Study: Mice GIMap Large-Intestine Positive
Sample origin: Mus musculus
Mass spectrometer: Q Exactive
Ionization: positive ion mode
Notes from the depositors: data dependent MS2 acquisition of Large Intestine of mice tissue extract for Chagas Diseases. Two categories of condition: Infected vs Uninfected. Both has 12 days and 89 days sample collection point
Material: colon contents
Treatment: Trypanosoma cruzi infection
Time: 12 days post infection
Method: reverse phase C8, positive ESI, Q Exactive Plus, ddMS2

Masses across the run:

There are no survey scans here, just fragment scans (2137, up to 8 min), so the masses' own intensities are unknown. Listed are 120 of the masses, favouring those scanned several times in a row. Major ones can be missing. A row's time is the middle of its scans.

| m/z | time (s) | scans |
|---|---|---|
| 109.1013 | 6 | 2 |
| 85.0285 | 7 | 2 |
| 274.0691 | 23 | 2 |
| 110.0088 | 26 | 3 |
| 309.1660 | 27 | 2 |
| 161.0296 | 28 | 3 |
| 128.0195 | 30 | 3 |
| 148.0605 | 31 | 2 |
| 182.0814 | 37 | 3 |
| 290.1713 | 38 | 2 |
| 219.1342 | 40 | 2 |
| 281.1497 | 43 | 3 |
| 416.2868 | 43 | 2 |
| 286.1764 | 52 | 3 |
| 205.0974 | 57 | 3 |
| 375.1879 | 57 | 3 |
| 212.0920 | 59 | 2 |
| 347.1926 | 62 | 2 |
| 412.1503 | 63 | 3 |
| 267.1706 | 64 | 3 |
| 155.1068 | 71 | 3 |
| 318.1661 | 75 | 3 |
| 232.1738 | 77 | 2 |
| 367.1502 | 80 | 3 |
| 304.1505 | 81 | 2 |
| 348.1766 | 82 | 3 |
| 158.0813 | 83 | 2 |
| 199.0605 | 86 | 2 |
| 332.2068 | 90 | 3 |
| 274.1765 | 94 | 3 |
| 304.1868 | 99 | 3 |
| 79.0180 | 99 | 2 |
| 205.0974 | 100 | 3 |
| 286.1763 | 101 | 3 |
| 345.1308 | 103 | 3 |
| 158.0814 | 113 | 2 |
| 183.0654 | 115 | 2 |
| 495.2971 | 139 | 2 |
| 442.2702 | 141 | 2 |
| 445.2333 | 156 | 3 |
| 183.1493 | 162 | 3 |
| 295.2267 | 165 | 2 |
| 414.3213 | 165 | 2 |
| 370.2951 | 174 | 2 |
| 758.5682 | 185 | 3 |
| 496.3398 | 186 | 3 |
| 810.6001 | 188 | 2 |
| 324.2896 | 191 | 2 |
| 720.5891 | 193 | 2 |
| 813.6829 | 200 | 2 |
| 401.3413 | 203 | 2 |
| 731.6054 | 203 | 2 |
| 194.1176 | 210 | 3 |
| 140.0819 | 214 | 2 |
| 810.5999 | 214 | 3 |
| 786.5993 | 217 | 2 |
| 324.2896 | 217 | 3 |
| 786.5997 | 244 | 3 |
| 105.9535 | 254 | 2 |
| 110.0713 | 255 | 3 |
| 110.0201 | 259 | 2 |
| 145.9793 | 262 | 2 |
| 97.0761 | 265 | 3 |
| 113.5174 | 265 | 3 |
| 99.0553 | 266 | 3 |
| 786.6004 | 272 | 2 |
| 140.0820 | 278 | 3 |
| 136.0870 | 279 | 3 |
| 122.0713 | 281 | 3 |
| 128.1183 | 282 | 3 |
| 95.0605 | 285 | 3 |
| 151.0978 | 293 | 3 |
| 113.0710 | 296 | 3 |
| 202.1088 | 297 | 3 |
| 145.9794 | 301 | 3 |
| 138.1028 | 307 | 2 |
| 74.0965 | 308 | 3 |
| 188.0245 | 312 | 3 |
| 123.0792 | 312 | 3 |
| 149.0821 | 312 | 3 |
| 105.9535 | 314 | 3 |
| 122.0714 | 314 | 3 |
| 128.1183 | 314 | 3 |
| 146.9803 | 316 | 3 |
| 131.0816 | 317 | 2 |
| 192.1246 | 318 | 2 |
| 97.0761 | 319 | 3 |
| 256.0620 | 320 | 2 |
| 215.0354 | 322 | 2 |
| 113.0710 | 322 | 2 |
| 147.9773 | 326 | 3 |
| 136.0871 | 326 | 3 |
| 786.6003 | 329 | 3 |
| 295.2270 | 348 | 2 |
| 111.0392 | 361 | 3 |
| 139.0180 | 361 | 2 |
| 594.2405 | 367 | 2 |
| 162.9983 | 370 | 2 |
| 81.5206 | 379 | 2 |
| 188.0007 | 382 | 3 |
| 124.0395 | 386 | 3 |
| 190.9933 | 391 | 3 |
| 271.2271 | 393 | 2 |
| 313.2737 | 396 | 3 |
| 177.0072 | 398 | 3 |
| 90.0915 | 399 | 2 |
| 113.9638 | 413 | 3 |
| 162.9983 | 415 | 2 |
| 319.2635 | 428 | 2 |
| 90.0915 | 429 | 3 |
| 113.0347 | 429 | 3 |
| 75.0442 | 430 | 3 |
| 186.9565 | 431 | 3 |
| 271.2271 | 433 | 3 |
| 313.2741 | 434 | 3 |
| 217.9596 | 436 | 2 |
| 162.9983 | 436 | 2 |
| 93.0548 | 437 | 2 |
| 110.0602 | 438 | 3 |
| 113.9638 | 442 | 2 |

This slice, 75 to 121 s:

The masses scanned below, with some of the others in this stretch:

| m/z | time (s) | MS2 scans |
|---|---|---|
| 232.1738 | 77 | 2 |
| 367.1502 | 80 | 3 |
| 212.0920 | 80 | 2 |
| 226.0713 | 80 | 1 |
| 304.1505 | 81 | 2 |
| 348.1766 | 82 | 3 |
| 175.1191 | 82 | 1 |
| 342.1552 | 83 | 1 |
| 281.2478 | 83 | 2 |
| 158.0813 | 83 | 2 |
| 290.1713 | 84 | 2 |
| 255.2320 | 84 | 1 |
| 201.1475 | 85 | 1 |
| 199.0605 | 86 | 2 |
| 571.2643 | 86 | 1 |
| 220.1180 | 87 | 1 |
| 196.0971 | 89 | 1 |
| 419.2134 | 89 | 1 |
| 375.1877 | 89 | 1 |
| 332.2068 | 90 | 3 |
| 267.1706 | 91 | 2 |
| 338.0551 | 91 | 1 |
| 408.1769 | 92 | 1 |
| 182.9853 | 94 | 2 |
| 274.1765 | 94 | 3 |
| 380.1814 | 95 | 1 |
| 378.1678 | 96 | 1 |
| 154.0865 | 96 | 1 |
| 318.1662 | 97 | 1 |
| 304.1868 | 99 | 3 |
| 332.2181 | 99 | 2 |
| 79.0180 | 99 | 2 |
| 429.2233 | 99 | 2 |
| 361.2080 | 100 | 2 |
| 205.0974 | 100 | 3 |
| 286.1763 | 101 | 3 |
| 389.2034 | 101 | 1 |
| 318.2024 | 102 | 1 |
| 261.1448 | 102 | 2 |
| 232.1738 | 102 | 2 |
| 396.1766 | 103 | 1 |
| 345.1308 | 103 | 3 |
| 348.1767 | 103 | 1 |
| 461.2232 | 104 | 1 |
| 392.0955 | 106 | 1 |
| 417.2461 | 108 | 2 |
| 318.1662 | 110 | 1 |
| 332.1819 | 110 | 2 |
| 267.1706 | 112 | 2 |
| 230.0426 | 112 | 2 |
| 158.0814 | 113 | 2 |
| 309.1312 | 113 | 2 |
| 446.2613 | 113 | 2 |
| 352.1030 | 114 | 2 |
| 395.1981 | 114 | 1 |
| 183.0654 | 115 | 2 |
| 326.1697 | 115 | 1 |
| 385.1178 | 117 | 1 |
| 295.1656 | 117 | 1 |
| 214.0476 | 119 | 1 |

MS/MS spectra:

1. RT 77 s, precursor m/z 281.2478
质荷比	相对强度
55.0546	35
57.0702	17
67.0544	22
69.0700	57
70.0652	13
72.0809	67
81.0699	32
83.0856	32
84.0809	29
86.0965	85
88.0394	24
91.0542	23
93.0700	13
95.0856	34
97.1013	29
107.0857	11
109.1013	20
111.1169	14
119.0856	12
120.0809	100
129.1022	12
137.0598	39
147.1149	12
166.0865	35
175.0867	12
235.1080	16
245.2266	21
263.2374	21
Precursor loses H2O to 263.2374, 2 H2O to 245.2266. Fragments with one fitting formula: 95.0856 C7H11+, 81.0699 C6H9+, 72.0809 C4H10N+, 69.0700 C5H9+, 55.0546 C4H7+. No confident formula. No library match.

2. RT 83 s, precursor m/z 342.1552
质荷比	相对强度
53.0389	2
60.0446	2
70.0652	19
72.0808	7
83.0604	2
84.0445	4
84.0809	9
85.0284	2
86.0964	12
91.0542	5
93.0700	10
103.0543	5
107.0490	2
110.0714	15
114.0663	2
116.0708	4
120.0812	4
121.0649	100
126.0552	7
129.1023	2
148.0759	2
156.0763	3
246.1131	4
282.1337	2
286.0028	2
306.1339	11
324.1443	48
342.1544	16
Ion C16H24NO7+, likely [M+H]+ of C16H23NO7; structure open.
Structure candidates for C16H23NO7 [M+H]+, most likely first: CC(=O)N(CCc1ccc(O)cc1)C1C(O)OC(CO)C(O)C1O (in silico): 0.16; other: 0.84

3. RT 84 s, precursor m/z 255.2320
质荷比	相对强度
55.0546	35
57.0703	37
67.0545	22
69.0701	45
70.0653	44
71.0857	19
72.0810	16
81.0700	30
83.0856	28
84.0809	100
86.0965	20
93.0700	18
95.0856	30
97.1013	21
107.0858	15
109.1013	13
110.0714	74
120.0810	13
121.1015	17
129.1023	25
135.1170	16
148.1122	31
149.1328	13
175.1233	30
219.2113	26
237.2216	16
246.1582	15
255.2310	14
Precursor loses H2O to 237.2216, 2 H2O to 219.2113. Fragments with one fitting formula: 95.0856 C7H11+, 81.0700 C6H9+, 69.0701 C5H9+, 57.0703 C4H9+, 55.0546 C4H7+. No confident formula. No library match.

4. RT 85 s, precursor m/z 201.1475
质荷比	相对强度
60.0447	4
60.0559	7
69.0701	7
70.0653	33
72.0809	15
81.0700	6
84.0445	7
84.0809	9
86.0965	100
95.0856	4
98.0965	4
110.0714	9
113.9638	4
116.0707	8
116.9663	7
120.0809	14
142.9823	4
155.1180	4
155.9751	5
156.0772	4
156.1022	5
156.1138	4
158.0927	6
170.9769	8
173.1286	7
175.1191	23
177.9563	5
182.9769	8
Fragments with one fitting formula: 173.1286 C8H17N2O2+, 158.0927 C6H12N3O2+, 110.0714 C5H8N3+, 81.0700 C6H9+, 69.0701 C5H9+. No confident formula. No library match.

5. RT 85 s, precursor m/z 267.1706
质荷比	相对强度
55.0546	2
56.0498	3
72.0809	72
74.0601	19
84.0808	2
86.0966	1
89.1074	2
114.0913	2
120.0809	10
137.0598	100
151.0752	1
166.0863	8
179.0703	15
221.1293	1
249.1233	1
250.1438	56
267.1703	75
Precursor loses NH3 to 250.1438. Likely COc1cc(CCC(=O)NCCCCN)ccc1O (C14H22N2O3, [M+H]+). Class: Phenols.
Structure candidates for C14H22N2O3 [M+H]+, most likely first: COc1cc(CCC(=O)NCCCCN)ccc1O: 0.76; other: 0.24

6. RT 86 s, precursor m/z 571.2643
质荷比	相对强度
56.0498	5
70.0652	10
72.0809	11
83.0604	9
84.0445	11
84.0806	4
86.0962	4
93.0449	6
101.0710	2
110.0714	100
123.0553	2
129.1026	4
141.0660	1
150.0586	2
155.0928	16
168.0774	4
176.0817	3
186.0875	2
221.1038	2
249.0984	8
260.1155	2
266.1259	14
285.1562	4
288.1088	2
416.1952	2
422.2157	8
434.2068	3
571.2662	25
[M+H]+ of C23H38N8O7S; a weak lead is CSCCC(NC(=O)C(NC(=O)CNC(=O)C(CCC(N)=O)NC(=O)C(N)Cc1cnc[nH]1)C(C)C)C(=O)O or something close to it. Class: Polypeptides.

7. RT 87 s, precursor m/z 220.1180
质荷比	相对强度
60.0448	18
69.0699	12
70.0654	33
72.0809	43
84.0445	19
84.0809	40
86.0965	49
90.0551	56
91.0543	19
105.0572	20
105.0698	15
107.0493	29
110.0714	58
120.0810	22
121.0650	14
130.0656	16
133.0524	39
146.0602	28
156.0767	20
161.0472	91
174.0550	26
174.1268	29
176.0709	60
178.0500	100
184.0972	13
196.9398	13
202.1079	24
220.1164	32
Precursor loses H2O to 202.1079, 2 H2O to 184.0972. Ion formula C9H18NO5+; adduct and structure open.

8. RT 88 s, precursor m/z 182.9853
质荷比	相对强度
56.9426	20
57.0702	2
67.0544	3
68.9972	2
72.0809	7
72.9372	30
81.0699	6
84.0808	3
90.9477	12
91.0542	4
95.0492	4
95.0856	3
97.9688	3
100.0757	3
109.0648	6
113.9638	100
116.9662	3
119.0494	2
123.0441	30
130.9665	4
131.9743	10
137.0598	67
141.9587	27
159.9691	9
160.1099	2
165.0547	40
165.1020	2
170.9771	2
Reads as inorganic or metal-containing ion.

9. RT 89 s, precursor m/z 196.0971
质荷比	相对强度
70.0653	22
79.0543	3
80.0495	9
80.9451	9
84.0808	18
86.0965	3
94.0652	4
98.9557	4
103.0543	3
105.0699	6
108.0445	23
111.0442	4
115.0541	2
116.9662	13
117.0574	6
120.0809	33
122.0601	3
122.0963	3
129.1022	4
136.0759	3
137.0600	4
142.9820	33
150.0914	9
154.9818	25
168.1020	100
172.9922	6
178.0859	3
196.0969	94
Precursor loses CO to 168.1020. [M+H]+ of C10H13NO3; best candidate, uncertain: Tyrosine methyl ester, COC(=O)C(N)Cc1ccc(O)cc1. This scan alone may not settle the call.
Structure candidates for C10H13NO3 [M+H]+, most likely first: Tyrosine methyl ester, COC(=O)C(N)Cc1ccc(O)cc1: 0.53; other: 0.47

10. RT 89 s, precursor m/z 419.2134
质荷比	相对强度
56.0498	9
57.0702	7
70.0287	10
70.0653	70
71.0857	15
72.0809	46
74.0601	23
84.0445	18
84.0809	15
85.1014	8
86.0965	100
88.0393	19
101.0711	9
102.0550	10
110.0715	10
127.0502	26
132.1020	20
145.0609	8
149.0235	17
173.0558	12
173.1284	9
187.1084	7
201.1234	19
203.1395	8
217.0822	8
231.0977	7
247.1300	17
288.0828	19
Fragments: 86.0965 C5H12N+, 70.0653 C4H8N+. Ion C17H31N4O8+, likely [M+H]+ of C17H30N4O8; structure open.

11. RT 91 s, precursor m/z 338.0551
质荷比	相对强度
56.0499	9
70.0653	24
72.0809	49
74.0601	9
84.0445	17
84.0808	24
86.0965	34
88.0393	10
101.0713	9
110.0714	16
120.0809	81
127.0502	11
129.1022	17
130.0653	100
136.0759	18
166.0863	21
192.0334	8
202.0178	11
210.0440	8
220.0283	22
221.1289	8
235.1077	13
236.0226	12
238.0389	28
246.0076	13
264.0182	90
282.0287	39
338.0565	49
Fragments with one fitting formula: 130.0653 C9H8N+, 120.0809 C8H10N+, 86.0965 C5H12N+, 72.0809 C4H10N+, 70.0653 C4H8N+. Possible markers: 130.0653 (indole methylene), 120.0809 (phenylalanine immonium), 86.0965 (leucine or isoleucine immonium). No confident formula. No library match.

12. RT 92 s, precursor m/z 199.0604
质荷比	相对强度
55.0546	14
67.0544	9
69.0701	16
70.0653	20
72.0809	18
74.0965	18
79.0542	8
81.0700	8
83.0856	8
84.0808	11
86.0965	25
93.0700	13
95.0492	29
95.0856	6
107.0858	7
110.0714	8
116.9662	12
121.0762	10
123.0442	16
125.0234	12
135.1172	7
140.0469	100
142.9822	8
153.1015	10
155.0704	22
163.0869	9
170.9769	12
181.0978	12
Precursor loses CO2 to 155.0704. Fragments with one fitting formula: 155.0704 C8H11O3+, 123.0442 C7H7O2+, 95.0492 C6H7O+, 69.0701 C5H9+, 55.0546 C4H7+. No confident formula. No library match.

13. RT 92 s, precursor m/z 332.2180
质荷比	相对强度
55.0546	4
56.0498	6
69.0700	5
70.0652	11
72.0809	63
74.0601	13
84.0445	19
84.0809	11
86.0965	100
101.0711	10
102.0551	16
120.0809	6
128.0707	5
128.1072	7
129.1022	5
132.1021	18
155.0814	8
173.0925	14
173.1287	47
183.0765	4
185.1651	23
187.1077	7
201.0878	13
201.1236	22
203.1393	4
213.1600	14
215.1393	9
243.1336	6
[M+H]+ of C15H29N3O5; a weak lead is Thr-Val-Ile, CCC(C)C(NC(=O)C(NC(=O)C(N)C(C)O)C(C)C)C(=O)O or something close to it.

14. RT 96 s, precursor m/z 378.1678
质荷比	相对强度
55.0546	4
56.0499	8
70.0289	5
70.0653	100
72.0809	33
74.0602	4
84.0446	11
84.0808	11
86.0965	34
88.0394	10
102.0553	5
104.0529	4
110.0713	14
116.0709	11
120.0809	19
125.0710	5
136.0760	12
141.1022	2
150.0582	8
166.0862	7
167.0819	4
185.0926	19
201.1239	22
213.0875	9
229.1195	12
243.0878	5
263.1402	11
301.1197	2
Assigned ions: 201.1239 C9H17N2O3+, 185.0926 C8H13N2O3+, 120.0809 C8H10N+, 86.0965 C5H12N+, 72.0809 C4H10N+, 70.0653 C4H8N+. Ion C15H28N3O6S+, likely [M+H]+ of C15H27N3O6S; structure open.
Structure candidates for C15H27N3O6S [M+H]+, most likely first: Ile-Asp-Met, CCC(C)C(N)C(=O)NC(CC(=O)O)C(=O)NC(CCSC)C(=O)O: 0.07; Leu-Asp-Met, CSCCC(NC(=O)C(CC(=O)O)NC(=O)C(N)CC(C)C)C(=O)O: 0.04; other: 0.89

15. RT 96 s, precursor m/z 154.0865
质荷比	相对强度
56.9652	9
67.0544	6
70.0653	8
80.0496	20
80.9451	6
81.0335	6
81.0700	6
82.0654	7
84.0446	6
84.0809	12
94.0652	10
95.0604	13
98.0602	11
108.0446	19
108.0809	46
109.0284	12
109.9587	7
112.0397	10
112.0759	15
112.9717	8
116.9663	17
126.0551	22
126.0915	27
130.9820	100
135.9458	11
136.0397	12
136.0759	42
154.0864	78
Precursor loses H2O to 136.0759, CO to 126.0915, C2H4 to 126.0551, CH2O2 to 108.0809. Ion formula C8H12NO2+; adduct and structure open.
Structure candidates for C8H13NO3 [M+H-H2O]+, most likely first: 4-oxo-4-pyrrolidin-2-ylbutanoic acid, O=C(O)CCC(=O)C1CCCN1: 0.10; other: 0.90

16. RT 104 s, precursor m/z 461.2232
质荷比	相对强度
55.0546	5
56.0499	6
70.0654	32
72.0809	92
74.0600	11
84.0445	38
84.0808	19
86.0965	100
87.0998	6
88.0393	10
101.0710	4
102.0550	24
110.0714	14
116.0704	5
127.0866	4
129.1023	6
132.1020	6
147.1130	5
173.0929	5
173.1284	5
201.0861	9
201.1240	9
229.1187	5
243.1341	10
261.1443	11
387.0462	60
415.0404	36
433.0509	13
Fragment formulas: 102.0550 C4H8NO2+, 86.0965 C5H12N+, 84.0808 C5H10N+, 84.0445 C4H6NO+, 72.0809 C4H10N+, 70.0654 C4H8N+. Ion C19H33N4O9+, likely [M+H]+ of C19H32N4O9; structure open. Class: Polypeptides.

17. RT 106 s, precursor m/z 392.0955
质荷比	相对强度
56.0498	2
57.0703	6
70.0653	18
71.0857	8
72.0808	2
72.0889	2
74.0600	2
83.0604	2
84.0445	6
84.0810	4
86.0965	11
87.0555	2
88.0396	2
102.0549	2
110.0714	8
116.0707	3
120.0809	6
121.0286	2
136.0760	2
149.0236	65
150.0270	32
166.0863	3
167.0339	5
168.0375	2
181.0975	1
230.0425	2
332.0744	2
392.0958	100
Ion C16H19NNaO9+, likely [M+Na]+ of C16H19NO9; structure open. Another ion of the same compound would help confirm this.

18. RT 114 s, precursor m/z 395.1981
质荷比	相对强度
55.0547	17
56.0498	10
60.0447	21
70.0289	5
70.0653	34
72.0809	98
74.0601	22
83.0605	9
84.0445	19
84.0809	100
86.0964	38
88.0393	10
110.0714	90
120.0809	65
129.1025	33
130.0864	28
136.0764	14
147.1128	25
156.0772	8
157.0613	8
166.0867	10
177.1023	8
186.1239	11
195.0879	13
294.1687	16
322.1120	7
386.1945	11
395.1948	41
Fragments with one fitting formula: 120.0809 C8H10N+, 110.0714 C5H8N3+, 86.0964 C5H12N+, 84.0809 C5H10N+, 72.0809 C4H10N+. Possible markers: 120.0809 (phenylalanine immonium), 110.0714 (histidine immonium), 86.0964 (leucine or isoleucine immonium). No confident formula. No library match.

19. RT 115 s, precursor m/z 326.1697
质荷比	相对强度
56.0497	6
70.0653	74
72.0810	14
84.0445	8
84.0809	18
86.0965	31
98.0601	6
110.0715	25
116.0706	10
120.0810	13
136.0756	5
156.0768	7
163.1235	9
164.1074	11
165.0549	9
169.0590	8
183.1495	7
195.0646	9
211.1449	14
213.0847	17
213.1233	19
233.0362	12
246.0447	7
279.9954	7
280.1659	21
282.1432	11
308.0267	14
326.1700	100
Ion C13H25N3NaO5+, likely [M+Na]+ of C13H25N3O5; structure open. Another ion of the same compound would help confirm this.

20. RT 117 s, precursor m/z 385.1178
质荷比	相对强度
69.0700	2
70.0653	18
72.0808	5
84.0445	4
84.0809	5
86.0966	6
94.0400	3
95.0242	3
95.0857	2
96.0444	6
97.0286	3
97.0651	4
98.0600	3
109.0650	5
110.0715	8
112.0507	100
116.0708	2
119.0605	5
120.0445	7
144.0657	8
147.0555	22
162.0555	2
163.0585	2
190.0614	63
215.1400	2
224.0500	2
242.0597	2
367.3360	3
Fragments with one fitting formula: 144.0657 C6H10NO3+, 112.0507 C4H6N3O+, 110.0715 C5H8N3+, 86.0966 C5H12N+, 70.0653 C4H8N+. Possible markers: 70.0653 (proline immonium). Formula candidates: C15H21N4O6S+ 0.47. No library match.

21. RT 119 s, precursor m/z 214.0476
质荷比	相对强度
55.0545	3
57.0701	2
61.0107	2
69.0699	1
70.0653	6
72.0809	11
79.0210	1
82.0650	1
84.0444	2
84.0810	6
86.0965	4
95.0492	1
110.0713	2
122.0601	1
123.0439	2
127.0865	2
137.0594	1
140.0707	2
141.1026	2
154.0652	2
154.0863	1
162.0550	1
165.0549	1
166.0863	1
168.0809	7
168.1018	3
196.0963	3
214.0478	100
Ion formula probably C10H9NNaO3+. Another ion of the same compound would help confirm this.

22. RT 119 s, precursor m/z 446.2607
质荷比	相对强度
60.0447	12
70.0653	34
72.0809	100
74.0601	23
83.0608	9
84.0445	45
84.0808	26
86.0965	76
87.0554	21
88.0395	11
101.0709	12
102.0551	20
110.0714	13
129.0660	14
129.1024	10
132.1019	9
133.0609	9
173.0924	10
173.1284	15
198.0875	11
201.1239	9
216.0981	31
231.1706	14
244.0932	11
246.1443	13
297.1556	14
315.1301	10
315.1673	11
Fragments with one fitting formula: 86.0965 C5H12N+, 84.0808 C5H10N+, 84.0445 C4H6NO+, 72.0809 C4H10N+, 70.0653 C4H8N+. Possible markers: 86.0965 (leucine or isoleucine immonium), 84.0808 (lysine or pipecolate immonium), 84.0445 (glutamate or glutamine fragment). Formula candidates: C19H36N5O7+ 0.25. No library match.

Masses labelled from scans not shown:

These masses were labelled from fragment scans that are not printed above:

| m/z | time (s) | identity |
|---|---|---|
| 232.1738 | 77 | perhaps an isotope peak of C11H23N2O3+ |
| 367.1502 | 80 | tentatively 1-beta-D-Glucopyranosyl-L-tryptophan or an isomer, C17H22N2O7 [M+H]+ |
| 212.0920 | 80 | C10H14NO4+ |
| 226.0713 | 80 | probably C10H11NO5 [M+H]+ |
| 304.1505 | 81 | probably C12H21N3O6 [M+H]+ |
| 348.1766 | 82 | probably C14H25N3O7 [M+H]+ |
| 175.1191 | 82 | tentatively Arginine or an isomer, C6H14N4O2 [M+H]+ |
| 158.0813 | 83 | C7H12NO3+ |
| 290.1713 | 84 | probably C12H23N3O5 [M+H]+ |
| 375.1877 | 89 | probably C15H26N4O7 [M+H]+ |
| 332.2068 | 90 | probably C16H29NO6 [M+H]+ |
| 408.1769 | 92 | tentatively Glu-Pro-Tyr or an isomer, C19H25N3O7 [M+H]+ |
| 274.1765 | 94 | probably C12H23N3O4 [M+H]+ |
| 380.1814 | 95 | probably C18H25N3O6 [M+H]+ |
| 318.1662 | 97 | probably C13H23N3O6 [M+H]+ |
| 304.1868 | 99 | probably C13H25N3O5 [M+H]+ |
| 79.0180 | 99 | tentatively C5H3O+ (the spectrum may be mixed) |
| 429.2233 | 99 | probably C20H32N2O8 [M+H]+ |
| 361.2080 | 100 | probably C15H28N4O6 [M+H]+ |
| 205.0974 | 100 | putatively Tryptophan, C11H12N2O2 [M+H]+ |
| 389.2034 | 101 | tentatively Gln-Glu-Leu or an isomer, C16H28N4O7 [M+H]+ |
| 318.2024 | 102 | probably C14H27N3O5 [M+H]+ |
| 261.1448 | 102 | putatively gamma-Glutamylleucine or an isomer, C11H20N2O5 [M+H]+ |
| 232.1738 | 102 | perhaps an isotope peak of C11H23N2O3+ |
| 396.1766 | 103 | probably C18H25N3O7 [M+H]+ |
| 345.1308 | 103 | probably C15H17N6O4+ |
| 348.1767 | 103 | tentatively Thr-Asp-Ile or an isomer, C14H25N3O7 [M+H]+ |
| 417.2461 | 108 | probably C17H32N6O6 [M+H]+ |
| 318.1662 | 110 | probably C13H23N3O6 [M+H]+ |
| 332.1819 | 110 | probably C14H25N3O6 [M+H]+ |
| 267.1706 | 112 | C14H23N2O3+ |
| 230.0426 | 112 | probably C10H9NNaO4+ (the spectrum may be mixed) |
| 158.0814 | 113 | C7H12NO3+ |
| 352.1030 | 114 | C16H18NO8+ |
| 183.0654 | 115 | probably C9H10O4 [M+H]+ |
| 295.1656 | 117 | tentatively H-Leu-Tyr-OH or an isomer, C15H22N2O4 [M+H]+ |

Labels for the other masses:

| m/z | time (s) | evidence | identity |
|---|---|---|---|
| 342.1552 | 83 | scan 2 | probably C16H23NO7 [M+H]+ |
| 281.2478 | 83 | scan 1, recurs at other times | unlabelled (perhaps background, or a peak's tail) |
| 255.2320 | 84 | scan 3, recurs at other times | unlabelled (perhaps background, or a peak's tail) |
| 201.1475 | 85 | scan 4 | unlabelled |
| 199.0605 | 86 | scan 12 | unlabelled |
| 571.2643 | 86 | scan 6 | tentatively CSCCC(NC(=O)C(NC(=O)CNC(=O)C(CCC(N)=O)NC(=O)C(N)Cc1cnc[nH]1)C(C)C)C(=O)O or an isomer, C23H38N8O7S [M+H]+ |
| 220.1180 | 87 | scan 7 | C9H18NO5+ |
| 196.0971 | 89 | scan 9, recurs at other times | tentatively Tyrosine methyl ester, C10H13NO3 [M+H]+ (perhaps background, or a peak's tail) |
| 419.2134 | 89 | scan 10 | probably C17H30N4O8 [M+H]+ |
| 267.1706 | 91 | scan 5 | likely COc1cc(CCC(=O)NCCCCN)ccc1O, C14H22N2O3 [M+H]+ |
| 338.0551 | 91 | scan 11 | unlabelled |
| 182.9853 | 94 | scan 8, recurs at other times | probably an inorganic or metal-containing ion (perhaps background, or a peak's tail) |
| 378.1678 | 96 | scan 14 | probably C15H27N3O6S [M+H]+ |
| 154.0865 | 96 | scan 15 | C8H12NO2+ |
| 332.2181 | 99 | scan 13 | tentatively Thr-Val-Ile or an isomer, C15H29N3O5 [M+H]+ |
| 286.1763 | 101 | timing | probably [M+H-H2O]+ of the molecule that gives 304.1868 (C13H25N3O5) |
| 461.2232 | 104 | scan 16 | probably C19H32N4O9 [M+H]+ |
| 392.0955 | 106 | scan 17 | probably C16H19NO9 [M+Na]+ |
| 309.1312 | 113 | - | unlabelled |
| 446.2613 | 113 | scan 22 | unlabelled |
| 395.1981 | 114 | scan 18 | unlabelled |
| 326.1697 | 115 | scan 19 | probably C13H25N3O5 [M+Na]+ |
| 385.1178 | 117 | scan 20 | unlabelled |
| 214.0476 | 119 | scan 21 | tentatively C10H9NNaO3+ |

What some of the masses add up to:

- At 99 s, 2 masses probably come from one molecule, C13H25N3O5: 304.1868 [M+H]+ and 286.1763 [M+H-H2O]+.